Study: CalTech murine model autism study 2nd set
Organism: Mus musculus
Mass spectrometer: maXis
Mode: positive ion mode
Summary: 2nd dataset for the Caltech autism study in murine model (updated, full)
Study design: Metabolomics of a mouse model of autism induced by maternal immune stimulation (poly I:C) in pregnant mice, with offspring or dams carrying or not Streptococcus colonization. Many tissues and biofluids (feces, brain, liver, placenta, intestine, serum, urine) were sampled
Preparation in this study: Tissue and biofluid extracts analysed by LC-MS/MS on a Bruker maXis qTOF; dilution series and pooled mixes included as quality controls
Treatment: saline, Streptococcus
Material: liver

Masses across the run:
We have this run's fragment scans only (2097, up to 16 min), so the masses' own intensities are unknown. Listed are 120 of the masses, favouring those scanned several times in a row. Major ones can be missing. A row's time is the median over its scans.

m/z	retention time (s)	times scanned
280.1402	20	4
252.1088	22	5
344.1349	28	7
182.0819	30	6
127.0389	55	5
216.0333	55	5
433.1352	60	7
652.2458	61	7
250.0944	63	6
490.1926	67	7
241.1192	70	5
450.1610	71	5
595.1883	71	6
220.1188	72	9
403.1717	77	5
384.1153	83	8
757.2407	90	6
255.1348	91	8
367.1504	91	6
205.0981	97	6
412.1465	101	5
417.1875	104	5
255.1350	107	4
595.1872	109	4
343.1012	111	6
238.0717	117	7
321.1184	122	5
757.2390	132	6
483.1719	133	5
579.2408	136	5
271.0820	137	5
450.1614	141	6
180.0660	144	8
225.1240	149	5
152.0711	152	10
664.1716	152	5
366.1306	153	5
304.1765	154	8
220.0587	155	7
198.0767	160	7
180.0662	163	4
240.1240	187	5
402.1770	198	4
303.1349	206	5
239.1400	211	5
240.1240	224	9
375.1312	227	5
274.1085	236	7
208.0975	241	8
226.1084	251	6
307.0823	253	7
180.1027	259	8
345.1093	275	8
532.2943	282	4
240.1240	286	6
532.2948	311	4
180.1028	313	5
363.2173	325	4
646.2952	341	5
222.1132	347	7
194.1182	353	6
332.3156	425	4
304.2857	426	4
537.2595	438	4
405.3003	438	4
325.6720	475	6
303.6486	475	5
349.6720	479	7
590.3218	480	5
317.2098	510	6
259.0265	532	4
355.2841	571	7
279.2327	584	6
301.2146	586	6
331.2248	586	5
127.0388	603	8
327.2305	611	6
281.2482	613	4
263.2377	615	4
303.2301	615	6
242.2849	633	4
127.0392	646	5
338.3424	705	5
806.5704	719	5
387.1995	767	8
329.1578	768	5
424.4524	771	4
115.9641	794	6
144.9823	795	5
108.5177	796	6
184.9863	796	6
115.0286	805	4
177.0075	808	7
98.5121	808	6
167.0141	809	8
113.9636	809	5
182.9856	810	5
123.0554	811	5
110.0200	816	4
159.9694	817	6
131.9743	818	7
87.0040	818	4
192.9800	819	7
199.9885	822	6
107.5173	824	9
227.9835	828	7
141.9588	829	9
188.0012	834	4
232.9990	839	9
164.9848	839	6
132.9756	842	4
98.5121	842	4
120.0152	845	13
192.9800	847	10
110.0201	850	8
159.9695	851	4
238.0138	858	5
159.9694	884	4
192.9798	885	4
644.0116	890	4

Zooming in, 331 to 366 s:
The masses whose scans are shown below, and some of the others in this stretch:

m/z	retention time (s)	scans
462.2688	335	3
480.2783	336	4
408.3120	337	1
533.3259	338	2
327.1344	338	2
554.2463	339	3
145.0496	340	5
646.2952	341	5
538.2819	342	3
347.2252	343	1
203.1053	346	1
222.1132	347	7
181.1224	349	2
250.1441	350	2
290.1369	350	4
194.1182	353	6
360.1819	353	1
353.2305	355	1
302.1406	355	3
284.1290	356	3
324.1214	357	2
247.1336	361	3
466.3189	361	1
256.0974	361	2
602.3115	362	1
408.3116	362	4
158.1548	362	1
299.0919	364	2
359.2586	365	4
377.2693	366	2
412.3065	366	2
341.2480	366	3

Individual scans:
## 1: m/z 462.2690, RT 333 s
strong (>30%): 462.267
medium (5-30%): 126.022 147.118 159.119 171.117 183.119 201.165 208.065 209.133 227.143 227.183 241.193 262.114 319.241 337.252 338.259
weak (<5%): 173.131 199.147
Ion formula probably C26H40NO4S+. (p = 0.88).
Fragment ions:
- 126.022: C2H8NO3S+
- 147.118: C11H15+
- 171.117: C13H15+
- 183.119: C14H15+
- 201.165: C15H21+
- 208.065: C7H14NO4S+
- 209.133: C16H17+
- 227.143: C16H19O+
- 227.183: C14H27S+
- 319.241: C24H31+
- 337.252: C24H33O+
- 338.259: C24H34O+•
- 462.267: precursor

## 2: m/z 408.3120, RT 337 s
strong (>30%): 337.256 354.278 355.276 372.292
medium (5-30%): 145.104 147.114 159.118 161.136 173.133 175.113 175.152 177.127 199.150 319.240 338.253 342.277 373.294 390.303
Ion C24H42NO4+, likely [M+H]+ of C24H41NO4; structure open. (p = 0.86).
Possible structures for C24H41NO4 [M+H]+ (probability):
- CC(CCC(N)=O)C1CCC2C3C(O)CC4CC(O)CCC4(C)C3CC(O)C12C 0.13
- CC(CCC(N)=O)C1CCC2C3C(O)C(O)C4CC(O)CCC4(C)C3CCC12C (in silico) 0.11
- something else 0.76
Fragment ions:
- 159.118: C12H15+
- 173.133: C13H17+
- 175.113: C12H15O+
- 177.127: C12H17O+
- 199.150: C15H19+
- 337.256: C24H33O+
- 354.278: C24H36NO+ (loss of 3 H2O)
- 372.292: C24H38NO2+ (loss of 2 H2O)
- 390.303: C24H40NO3+ (loss of H2O)

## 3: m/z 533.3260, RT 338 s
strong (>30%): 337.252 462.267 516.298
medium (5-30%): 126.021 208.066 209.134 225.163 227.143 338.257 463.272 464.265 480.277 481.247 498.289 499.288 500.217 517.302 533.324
Level 3: C26H45NO7S | [M+NH4]+ | Taurocholic acid or isomer | CC(CCC(=O)NCCS(=O)(=O)O)C1CCC2C3C(O)CC4CC(O)CCC4(C)C3CC(O)C12C.
Fragment ions:
- 208.066: C7H14NO4S+
- 209.134: C16H17+
- 225.163: C17H21+
- 227.143: C16H19O+
- 462.267: C26H40NO4S+
- 480.277: C26H42NO5S+ (loss of 2 H2O + NH3)
- 498.289: C26H44NO6S+ (loss of H2O + NH3)
- 516.298: C26H46NO7S+ (loss of NH3)
- 533.324: precursor

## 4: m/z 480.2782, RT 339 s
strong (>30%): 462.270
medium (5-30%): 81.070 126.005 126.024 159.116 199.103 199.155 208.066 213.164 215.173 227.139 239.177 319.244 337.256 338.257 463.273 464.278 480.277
Appears at about the same time as scan 3, and the two masses fit one molecule, C26H45NO7S, as [M+NH4]+ there and [M+H-2H2O]+ here. That would make the ion C26H42NO5S+.
Fragment ions:
- 81.070: C6H9+
- 159.116: C12H15+
- 208.066: C7H14NO4S+
- 213.164: C16H21+
- 462.270: C26H40NO4S+ (loss of H2O)
- 480.277: precursor

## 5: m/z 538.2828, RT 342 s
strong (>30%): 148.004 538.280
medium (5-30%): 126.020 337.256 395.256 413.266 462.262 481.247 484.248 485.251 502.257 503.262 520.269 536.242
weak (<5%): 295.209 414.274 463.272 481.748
Comes out with scan 3, and together they fit one molecule, C26H45NO7S, as [M+NH4]+ there and [M+Na]+ here. Formula C26H45NO7S, ion [M+Na]+. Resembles Taurocholic acid (CC(CCC(=O)NCCS(=O)(=O)O)C1CCC2C3C(O)CC4CC(O)CCC4(C)C3CC(O)C12C) but not peak for peak; possibly an isomer.
Fragment ions:
- 126.020: C5H4NO3+
- 413.266: C24H38NaO4+
- 414.274: C24H39NaO4+•
- 520.269: C26H43NNaO6S+ (loss of H2O)
- 538.280: precursor

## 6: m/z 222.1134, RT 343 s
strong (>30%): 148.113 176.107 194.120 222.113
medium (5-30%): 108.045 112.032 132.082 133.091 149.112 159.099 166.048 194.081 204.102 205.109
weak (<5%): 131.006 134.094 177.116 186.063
Ion C12H16NO3+, likely [M+H]+ of C12H15NO3; structure open. (p = 0.91).
Fragment ions:
- 108.045: C6H6NO+
- 132.082: C9H10N+ (loss of C3H6O3)
- 148.113: C10H14N+ (loss of C2H2O3)
- 176.107: C11H14NO+ (loss of CH2O2)
- 194.081: C10H12NO3+ (loss of C2H4)
- 204.102: C12H14NO2+ (loss of H2O)
- 222.113: precursor

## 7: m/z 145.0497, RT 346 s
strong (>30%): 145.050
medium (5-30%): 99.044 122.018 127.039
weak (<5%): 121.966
Ion formula C6H9O4+; adduct and structure open. (p = 1.00).
Fragment ions:
- 99.044: C5H7O2+ (loss of CH2O2)
- 127.039: C6H7O3+ (loss of H2O)
- 145.050: precursor

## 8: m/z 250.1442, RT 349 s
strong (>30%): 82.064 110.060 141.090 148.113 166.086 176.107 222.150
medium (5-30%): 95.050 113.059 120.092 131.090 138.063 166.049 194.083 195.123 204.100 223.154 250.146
Ion formula C14H20NO3+; adduct and structure open. (p = 0.98).
Fragment ions:
- 95.050: C6H7O+
- 110.060: C6H8NO+
- 113.059: C6H9O2+
- 141.090: C8H13O2+
- 148.113: C10H14N+
- 166.049: C8H8NO3+ (loss of C6H12)
- 166.086: C9H12NO2+ (loss of C5H8O)
- 176.107: C11H14NO+ (loss of C3H6O2)
- 194.083: C10H12NO3+ (loss of C4H8)
- 222.150: C13H20NO2+ (loss of CO)
- 250.146: precursor

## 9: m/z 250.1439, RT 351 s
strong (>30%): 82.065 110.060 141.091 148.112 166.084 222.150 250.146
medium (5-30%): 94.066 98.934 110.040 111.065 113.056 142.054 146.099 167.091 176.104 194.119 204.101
Ion formula C14H20NO3+; adduct and structure open. (p = 0.96).
Fragment ions:
- 82.065: C5H8N+
- 94.066: C6H8N+
- 110.060: C6H8NO+
- 141.091: C8H13O2+
- 148.112: C10H14N+
- 194.119: C11H16NO2+ (loss of C3H4O)
- 204.101: C12H14NO2+ (loss of C2H6O)
- 222.150: C13H20NO2+ (loss of CO)
- 250.146: precursor

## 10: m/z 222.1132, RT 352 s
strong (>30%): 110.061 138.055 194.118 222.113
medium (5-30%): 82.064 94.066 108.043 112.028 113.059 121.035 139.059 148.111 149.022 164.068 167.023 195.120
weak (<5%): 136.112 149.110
Ion formula C12H16NO3+; adduct and structure open. (p = 0.92).
Fragment ions:
- 82.064: C5H8N+
- 94.066: C6H8N+
- 110.061: C6H8NO+
- 113.059: C6H9O2+
- 136.112: C9H14N+ (loss of C3H2O3)
- 138.055: C7H8NO2+ (loss of C5H8O)
- 148.111: C10H14N+ (loss of C2H2O3)
- 149.022: C8H5O3+ (loss of C4H11N)
- 194.118: C11H16NO2+ (loss of CO)
- 222.113: precursor

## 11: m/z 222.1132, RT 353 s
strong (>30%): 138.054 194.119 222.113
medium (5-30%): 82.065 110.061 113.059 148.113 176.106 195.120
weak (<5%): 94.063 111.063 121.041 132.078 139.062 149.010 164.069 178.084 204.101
Ion formula C12H16NO3+; adduct and structure open. (p = 0.92).
Fragment ions:
- 82.065: C5H8N+
- 110.061: C6H8NO+
- 113.059: C6H9O2+
- 138.054: C7H8NO2+ (loss of C5H8O)
- 148.113: C10H14N+ (loss of C2H2O3)
- 194.119: C11H16NO2+ (loss of CO)
- 204.101: C12H14NO2+ (loss of H2O)
- 222.113: precursor

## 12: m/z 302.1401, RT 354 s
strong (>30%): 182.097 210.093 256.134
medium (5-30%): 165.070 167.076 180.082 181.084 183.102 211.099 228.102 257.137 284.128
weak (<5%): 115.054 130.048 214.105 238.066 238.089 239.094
Ion formula probably C17H20NO4+. (p = 0.78).
Fragment ions:
- 165.070: C13H9+
- 180.082: C13H10N+
- 182.097: C13H12N+
- 210.093: C14H12NO+ (loss of C3H8O3)
- 228.102: C14H14NO2+ (loss of C3H6O2)
- 256.134: C16H18NO2+ (loss of CH2O2)
- 284.128: C17H18NO3+ (loss of H2O)

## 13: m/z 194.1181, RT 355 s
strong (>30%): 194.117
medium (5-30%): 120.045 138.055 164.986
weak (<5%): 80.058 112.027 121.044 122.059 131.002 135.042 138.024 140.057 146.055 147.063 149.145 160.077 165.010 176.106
Ion C11H16NO2+, likely [M+H]+ of C11H15NO2; structure open. (p = 0.95).
Fragment ions:
- 120.045: C7H6NO+ (loss of C4H10O)
- 122.059: C7H8NO+ (loss of C4H8O)
- 138.055: C7H8NO2+ (loss of C4H8)
- 160.077: C10H10NO+
- 194.117: precursor

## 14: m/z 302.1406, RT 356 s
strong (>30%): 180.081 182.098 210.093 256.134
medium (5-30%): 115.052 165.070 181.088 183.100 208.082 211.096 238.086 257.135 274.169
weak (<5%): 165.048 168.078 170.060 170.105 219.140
Ion formula probably C17H20NO4+. (p = 0.78).
Fragment ions:
- 165.070: C13H9+
- 170.060: C11H8NO+
- 180.081: C13H10N+
- 182.098: C13H12N+
- 210.093: C14H12NO+ (loss of C3H8O3)
- 219.140: C14H19O2+ (loss of C3HNO2)
- 238.086: C15H12NO2+
- 256.134: C16H18NO2+ (loss of CH2O2)

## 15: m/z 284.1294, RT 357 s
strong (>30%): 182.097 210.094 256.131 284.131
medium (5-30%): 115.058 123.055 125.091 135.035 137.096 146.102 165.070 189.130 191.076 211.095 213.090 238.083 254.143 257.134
Ion formula probably C17H18NO3+.

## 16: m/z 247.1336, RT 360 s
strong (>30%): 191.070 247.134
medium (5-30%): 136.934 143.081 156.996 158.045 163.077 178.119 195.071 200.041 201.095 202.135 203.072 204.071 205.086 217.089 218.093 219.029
Ion formula C15H19O3+; adduct and structure open.

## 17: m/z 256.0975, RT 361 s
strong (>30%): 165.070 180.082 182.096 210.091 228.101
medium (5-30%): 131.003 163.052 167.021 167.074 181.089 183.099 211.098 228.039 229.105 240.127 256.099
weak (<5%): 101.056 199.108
Ion C15H14NO3+, likely [M+H]+ of C15H13NO3; structure open. (p = 0.76).
Possible structures for C15H13NO3 [M+H]+ (probability):
- O=Cc1ccc2n1C(Cc1ccccc1)C(=O)OC2 0.16
- something else 0.84
Fragment ions:
- 165.070: C13H9+ (loss of C2H5NO3)
- 167.074: C12H9N+•
- 180.082: C13H10N+ (loss of C2H4O3)
- 181.089: C13H11N+•
- 182.096: C13H12N+ (loss of C2H2O3)
- 210.091: C14H12NO+ (loss of CH2O2)
- 211.098: C14H13NO+•
- 228.101: C14H14NO2+ (loss of CO)
- 256.099: precursor

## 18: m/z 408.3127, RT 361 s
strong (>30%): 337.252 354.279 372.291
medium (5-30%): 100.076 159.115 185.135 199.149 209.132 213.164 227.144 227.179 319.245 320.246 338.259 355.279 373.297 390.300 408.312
Level 3: related to the [M+H]+ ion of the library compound, CC(CCC(=O)OCCN)C1CCC2C3C(O)CC4CC(O)CCC4(C)C3CC(O)C12C, with -C2H4O (-44.0262 Da). So [M+H]+ of C24H41NO4. The formula is firmer than the structure.
Fragment ions:
- 100.076: C5H10NO+
- 199.149: C15H19+
- 209.132: C16H17+
- 213.164: C16H21+
- 319.245: C24H31+
- 337.252: C24H33O+
- 372.291: C24H38NO2+ (loss of 2 H2O)
- 390.300: C24H40NO3+ (loss of H2O)
- 408.312: precursor

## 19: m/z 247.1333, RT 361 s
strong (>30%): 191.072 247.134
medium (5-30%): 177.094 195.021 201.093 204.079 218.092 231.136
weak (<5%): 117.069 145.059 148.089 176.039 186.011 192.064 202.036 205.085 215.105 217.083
Ion formula C15H19O3+; adduct and structure open. A better scan would help confirm this. (p = 0.95).
Fragment ions:
- 191.072: C11H11O3+ (loss of C4H8)
- 204.079: C12H12O3+•
- 247.134: precursor

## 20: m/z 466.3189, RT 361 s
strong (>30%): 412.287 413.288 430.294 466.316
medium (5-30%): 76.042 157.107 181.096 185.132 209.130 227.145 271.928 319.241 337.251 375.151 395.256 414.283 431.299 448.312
Ion formula C26H44NO6+; adduct and structure open. (p = 0.99).
Possible structures for C26H43NO6 [M+H]+ (probability):
- glycohyocholic acid, CC(CCC(=O)NCC(=O)O)C1CCC2C3C(O)C(O)C4CC(O)CCC4(C)C3CCC12C 0.14
- glycocholic acid, CC(CCC(=O)NCC(=O)O)C1CCC2C3C(O)CC4CC(O)CCC4(C)C3CC(O)C12C 0.05
- something else 0.81
Fragment ions:
- 185.132: C14H17+
- 227.145: C16H19O+
- 319.241: C24H31+
- 337.251: C24H33O+
- 395.256: C26H35O3+
- 412.287: C26H38NO3+ (loss of 3 H2O)
- 414.283: C22H40NO6+ (loss of C4H4)
- 430.294: C26H40NO4+ (loss of 2 H2O)
- 466.316: precursor

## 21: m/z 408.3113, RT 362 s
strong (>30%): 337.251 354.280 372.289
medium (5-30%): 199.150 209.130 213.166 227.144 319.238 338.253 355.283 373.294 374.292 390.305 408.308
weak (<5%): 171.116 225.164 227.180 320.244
Ion C24H42NO4+, likely [M+H]+ of C24H41NO4; structure open. (p = 0.96).
Possible structures for C24H41NO4 [M+H]+ (probability):
- CC(CCC(N)=O)C1CCC2C3C(O)CC4CC(O)CCC4(C)C3CC(O)C12C 0.49
- CC(CCC(=O)O)C1CCC2C3C(O)CC4CC(N)CCC4(C)C3CC(O)C12C 0.06
- CC(CCC(N)=O)C1CCC2C3C(O)C(O)C4CC(O)CCC4(C)C3CCC12C (in silico) 0.03
- something else 0.42
Fragment ions:
- 199.150: C15H19+
- 213.166: C16H21+
- 337.251: C24H33O+
- 354.280: C24H36NO+ (loss of 3 H2O)
- 372.289: C24H38NO2+ (loss of 2 H2O)
- 408.308: precursor

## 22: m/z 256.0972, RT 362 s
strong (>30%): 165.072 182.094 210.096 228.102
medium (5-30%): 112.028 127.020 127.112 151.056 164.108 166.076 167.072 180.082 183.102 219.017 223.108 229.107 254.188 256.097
Ion formula C15H14NO3+; adduct and structure open. A better scan would help confirm this.

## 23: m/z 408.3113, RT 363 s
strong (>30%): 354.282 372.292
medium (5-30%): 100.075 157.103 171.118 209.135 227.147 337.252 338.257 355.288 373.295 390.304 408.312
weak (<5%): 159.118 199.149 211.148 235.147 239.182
Ion C24H42NO4+, likely [M+H]+ of C24H41NO4; structure open. (p = 0.94).
Possible structures for C24H41NO4 [M+H]+ (probability):
- CC(CCC(N)=O)C1CCC2C3C(O)CC4CC(O)CCC4(C)C3CC(O)C12C 0.49
- CC(CCC(=O)O)C1CCC2C3C(O)CC4CC(N)CCC4(C)C3CC(O)C12C 0.06
- CC(CCC(N)=O)C1CCC2C3C(O)C(O)C4CC(O)CCC4(C)C3CCC12C (in silico) 0.03
- something else 0.42
Fragment ions:
- 100.075: C5H10NO+
- 159.118: C12H15+
- 171.118: C13H15+
- 199.149: C15H19+
- 211.148: C16H19+
- 337.252: C24H33O+
- 354.282: C24H36NO+ (loss of 3 H2O)
- 355.288: C24H37NO+•
- 372.292: C24H38NO2+ (loss of 2 H2O)
- 390.304: C24H40NO3+ (loss of H2O)
- 408.312: precursor

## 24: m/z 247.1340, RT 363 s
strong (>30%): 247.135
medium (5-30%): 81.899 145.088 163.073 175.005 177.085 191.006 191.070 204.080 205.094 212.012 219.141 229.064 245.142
Ion formula C15H19O3+; adduct and structure open. A better scan would help confirm this.

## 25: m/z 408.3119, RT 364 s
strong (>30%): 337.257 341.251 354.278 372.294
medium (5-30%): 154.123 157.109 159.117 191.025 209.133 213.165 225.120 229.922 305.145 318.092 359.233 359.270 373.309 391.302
Ion formula C24H42NO4+; adduct and structure open.

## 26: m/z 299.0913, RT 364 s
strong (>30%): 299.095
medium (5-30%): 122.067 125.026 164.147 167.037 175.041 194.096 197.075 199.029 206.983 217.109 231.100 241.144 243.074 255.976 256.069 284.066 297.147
Ion formula probably C17H15O5+.

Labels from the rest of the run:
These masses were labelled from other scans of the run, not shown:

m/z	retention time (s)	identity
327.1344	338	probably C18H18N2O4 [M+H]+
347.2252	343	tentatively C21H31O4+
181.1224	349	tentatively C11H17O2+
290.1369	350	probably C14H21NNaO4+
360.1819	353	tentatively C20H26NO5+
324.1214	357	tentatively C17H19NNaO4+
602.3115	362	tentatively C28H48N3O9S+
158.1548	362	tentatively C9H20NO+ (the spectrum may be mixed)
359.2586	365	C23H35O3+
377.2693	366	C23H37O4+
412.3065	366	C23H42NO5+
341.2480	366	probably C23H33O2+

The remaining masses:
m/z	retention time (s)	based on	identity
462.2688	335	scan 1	tentatively C26H40NO4S+
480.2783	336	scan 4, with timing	probably [M+H-2H2O]+ of the molecule that gives 533.3259 (tentatively Taurocholic acid or an isomer)
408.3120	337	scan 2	probably C24H41NO4 [M+H]+
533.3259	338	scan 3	tentatively Taurocholic acid or an isomer, C26H45NO7S [M+NH4]+
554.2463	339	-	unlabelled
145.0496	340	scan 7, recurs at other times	C6H9O4+ (perhaps background, or a peak's tail)
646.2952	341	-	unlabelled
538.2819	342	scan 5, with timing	probably [M+Na]+ of the molecule that gives 533.3259 (tentatively Taurocholic acid or an isomer)
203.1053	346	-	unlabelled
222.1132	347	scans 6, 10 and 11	probably C12H15NO3 [M+H]+
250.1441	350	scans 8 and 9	C14H20NO3+
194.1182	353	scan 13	probably C11H15NO2 [M+H]+
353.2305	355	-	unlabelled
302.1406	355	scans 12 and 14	tentatively C17H20NO4+
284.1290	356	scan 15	tentatively C17H18NO3+
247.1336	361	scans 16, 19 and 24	probably C15H19O3+
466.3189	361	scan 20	C26H44NO6+
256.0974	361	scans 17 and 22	probably C15H13NO3 [M+H]+
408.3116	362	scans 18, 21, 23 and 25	probably C24H41NO4 [M+H]+
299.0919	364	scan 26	tentatively C17H15O5+

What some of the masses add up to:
- At 338 s, 3 masses probably come from one molecule, tentatively Taurocholic acid or an isomer (C26H45NO7S): 533.3259 [M+NH4]+, 538.2819 [M+Na]+ and 480.2783 [M+H-2H2O]+.